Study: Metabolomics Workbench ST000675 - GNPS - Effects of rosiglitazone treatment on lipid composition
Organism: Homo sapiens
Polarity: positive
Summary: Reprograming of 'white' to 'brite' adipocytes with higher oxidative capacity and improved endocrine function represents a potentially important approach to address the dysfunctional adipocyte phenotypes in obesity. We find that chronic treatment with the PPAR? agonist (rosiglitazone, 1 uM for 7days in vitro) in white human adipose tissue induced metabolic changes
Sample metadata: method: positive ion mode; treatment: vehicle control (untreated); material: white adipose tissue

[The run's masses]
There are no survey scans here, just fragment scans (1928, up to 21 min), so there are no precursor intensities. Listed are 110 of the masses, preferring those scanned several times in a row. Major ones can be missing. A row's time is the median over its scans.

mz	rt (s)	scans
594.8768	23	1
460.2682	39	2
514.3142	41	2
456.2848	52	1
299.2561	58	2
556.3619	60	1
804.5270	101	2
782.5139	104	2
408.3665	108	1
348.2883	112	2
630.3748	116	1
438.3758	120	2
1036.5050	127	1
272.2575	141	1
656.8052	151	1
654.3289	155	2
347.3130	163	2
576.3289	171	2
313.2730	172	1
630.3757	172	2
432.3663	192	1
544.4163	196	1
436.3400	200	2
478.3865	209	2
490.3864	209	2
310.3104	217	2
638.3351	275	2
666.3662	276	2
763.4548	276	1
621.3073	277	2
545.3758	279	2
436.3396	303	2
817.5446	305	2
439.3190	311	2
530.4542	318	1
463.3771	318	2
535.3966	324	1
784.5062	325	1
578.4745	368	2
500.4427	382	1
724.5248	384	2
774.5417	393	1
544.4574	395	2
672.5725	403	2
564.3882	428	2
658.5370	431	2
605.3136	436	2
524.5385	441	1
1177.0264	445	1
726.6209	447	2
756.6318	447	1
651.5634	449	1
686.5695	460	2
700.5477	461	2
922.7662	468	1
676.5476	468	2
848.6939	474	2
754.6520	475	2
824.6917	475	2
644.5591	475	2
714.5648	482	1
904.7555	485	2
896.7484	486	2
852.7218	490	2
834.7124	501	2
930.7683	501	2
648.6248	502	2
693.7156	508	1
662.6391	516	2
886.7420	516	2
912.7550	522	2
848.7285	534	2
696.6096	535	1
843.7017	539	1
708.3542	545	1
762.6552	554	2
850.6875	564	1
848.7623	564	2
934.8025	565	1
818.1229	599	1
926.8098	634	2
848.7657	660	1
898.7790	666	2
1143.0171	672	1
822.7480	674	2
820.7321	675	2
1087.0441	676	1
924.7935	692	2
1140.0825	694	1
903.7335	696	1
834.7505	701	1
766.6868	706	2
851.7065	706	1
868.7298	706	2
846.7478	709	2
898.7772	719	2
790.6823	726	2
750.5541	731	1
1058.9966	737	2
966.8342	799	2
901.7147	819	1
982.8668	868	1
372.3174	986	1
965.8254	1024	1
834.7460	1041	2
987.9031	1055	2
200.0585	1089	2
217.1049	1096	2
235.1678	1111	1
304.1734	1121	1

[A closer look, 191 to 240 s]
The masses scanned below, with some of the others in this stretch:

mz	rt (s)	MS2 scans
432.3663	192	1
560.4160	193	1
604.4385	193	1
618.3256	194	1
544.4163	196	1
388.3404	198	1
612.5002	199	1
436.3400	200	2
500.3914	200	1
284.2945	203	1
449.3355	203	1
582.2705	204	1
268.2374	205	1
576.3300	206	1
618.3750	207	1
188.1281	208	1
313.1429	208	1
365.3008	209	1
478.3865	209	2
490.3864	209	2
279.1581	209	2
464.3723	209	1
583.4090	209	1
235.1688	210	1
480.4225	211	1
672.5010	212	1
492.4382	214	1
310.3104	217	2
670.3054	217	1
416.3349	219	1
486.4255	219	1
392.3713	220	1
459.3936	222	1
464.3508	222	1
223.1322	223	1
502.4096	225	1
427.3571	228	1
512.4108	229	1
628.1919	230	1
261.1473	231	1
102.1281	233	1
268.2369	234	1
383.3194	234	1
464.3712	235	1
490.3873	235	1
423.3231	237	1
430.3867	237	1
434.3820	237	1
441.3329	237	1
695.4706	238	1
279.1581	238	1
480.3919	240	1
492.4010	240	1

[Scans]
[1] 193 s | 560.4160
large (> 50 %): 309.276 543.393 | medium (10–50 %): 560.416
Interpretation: Losses from the precursor: NH3 to 543.393. Candidate ion formulas, none certain: C36H54N3O2+ 0.11.

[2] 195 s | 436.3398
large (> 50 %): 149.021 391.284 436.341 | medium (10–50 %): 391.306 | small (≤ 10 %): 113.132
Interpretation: Best ion formula, uncertain: C26H46NO4+.

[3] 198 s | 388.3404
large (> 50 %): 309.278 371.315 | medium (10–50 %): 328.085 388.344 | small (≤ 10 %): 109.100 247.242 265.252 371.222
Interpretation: Tentatively 2-(2-hydroxyethoxy)ethyl (Z)-octadec-9-enoate, CCCCCCCCC=CCCCCCCCC(=O)OCCOCCO or a related isomer (C22H42O4, [M+NH4]+). Confidence 0.58. Class: Fatty Acyls.
Annotated peaks: 309.278 C20H37O2+; 371.315 C22H43O4+; 388.344 C22H46NO4+ (precursor)

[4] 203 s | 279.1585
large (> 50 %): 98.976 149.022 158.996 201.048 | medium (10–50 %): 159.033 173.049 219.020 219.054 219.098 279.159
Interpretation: Best ion formula, uncertain: C16H23O4+. May be an in-source fragment. Much of the strong signal is not assigned to this ion.

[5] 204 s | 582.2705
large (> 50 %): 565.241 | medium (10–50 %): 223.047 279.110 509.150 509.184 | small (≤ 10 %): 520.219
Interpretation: Candidate ion formulas, none certain: C30H40ClF3N3O3+ 0.14.

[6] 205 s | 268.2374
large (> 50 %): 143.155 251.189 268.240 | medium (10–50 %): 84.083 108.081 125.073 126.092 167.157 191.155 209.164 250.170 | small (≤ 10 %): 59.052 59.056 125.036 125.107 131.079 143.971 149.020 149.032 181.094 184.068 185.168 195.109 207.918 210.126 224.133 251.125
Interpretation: Losses from the precursor: C3H9N to 209.164. Fragments with one fitting formula: 143.155 C8H19N2+, 126.092 C7H12NO+, 108.081 C7H10N+.

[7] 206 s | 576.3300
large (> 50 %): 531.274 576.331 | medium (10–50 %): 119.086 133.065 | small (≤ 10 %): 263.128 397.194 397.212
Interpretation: Losses from the precursor: C2H7N to 531.274. Fragments with one fitting formula: 119.086 C9H11+.

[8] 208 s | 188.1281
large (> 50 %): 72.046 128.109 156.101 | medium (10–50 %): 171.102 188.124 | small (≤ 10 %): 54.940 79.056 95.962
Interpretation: Losses from the precursor: NH3 to 171.102, C2H4O2 to 128.109.

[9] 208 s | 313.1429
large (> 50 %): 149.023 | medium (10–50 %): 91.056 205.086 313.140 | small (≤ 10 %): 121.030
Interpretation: [M+H]+ of C19H20O4; probably Benzyl butyl phthalate, CCCCOC(=O)c1ccccc1C(=O)OCc1ccccc1 or a near isomer. Confidence 0.81.
Possible structures for C19H20O4 [M+H]+ (probability): Benzyl butyl phthalate, CCCCOC(=O)c1ccccc1C(=O)OCc1ccccc1 0.45; not listed 0.55
Annotated peaks: 149.023 C8H5O3+; 205.086 C12H13O3+

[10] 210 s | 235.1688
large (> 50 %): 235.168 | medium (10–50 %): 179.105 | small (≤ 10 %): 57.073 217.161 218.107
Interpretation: Best ion formula, uncertain: C15H23O2+. The call may need more than this one scan.

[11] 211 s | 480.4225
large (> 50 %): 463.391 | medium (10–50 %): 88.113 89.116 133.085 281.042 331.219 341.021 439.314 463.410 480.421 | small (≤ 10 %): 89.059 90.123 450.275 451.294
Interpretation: Fragments with one fitting formula: 89.059 C4H9O2+, 88.113 C5H14N+.

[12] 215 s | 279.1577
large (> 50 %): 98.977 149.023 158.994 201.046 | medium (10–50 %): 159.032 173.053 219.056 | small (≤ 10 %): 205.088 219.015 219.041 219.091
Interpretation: Probably not a sample metabolite as such: calcium adduct ion, CaC10H27N2O4+. Confidence 0.73.

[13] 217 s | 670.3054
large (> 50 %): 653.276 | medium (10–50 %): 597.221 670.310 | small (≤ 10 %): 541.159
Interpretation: Candidate ion formulas, none certain: C38H44N3O8+ 0.18.

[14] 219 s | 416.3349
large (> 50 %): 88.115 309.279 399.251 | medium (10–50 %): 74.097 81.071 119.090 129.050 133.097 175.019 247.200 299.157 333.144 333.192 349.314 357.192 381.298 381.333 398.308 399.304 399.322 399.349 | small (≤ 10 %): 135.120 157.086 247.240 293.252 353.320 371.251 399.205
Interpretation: Fragments with one fitting formula: 157.086 C8H13O3+, 133.097 C5H13N2O2+, 81.071 C6H9+, 74.097 C4H12N+.

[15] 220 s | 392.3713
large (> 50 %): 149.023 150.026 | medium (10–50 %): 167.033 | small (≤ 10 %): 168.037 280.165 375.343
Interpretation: Best ion formula, uncertain: C22H50NO4+. The call may need more than this one scan.

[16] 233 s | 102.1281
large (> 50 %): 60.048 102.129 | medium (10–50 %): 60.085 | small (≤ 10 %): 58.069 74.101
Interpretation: Best ion formula, uncertain: C6H16N+.

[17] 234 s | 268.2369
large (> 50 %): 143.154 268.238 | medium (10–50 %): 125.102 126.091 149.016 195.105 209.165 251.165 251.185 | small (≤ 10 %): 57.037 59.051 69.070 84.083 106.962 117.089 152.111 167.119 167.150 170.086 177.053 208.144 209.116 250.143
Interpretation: Losses from the precursor: C3H9N to 209.165. Fragments with one fitting formula: 143.154 C8H19N2+.

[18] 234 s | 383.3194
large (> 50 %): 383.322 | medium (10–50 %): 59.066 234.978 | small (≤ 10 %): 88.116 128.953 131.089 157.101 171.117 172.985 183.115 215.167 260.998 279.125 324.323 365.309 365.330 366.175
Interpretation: Fragments with one fitting formula: 171.117 C13H15+, 157.101 C12H13+.

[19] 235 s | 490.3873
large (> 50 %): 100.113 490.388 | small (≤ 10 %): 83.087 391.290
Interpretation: C30H52NO4+; most likely C30H51NO4 as [M+H]+. No structure assigned. Confidence 0.87.
Annotated peaks: 100.113 C6H14N+; 490.388 C30H52NO4+ (precursor)

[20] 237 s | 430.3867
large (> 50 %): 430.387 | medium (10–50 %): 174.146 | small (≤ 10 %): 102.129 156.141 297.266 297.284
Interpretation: Best ion formula, uncertain: C25H52NO4+.

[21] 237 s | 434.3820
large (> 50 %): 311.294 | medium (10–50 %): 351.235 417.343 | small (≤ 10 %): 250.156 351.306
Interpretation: Best ion formula, uncertain: C24H52NO5+.

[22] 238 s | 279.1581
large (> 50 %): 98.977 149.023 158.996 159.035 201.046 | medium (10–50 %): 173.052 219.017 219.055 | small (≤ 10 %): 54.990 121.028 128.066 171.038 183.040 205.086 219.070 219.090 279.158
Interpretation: Best ion formula, uncertain: C16H23O4+. May be an in-source fragment. Much of the strong signal is not assigned to this ion.

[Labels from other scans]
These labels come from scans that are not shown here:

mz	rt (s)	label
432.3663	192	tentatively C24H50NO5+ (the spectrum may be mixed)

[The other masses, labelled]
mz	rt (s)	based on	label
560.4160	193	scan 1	not assigned
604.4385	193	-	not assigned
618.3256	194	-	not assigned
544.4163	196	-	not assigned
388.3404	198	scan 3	tentatively 2-(2-hydroxyethoxy)ethyl (Z)-octadec-9-enoate or an isomer, C22H42O4 [M+NH4]+, usually a lab contaminant
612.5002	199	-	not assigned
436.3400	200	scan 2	tentatively C26H46NO4+
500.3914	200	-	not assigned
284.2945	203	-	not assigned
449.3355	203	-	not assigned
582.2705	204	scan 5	not assigned
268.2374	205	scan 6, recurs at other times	not assigned (perhaps background, or a peak's tail)
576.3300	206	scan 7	not assigned
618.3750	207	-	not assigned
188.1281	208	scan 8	not assigned
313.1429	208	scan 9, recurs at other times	likely Benzyl butyl phthalate or an isomer, C19H20O4 [M+H]+, usually a lab contaminant (perhaps background, or a peak's tail)
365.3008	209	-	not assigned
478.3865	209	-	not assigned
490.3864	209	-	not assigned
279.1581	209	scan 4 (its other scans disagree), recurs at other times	tentatively C16H23O4+ (the spectrum may be mixed) (perhaps background, or a peak's tail)
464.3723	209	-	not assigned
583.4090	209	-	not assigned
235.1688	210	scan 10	tentatively C15H23O2+
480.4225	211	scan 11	not assigned
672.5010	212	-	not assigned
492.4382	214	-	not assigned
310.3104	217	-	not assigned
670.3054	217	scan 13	not assigned
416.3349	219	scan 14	not assigned
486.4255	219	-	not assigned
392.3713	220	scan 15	tentatively C22H50NO4+
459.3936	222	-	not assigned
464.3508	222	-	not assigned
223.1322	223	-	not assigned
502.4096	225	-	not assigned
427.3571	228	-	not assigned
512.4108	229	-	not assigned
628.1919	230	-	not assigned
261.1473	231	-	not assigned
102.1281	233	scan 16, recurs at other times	tentatively C6H16N+ (perhaps background, or a peak's tail)
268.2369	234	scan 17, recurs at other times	not assigned (perhaps background, or a peak's tail)
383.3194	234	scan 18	not assigned
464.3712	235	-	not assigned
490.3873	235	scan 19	probably C30H51NO4 [M+H]+
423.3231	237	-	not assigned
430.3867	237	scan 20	tentatively C25H52NO4+
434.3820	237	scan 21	tentatively C24H52NO5+
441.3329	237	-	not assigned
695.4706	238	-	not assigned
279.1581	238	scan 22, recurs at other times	tentatively C16H23O4+ (the spectrum may be mixed) (perhaps background, or a peak's tail)
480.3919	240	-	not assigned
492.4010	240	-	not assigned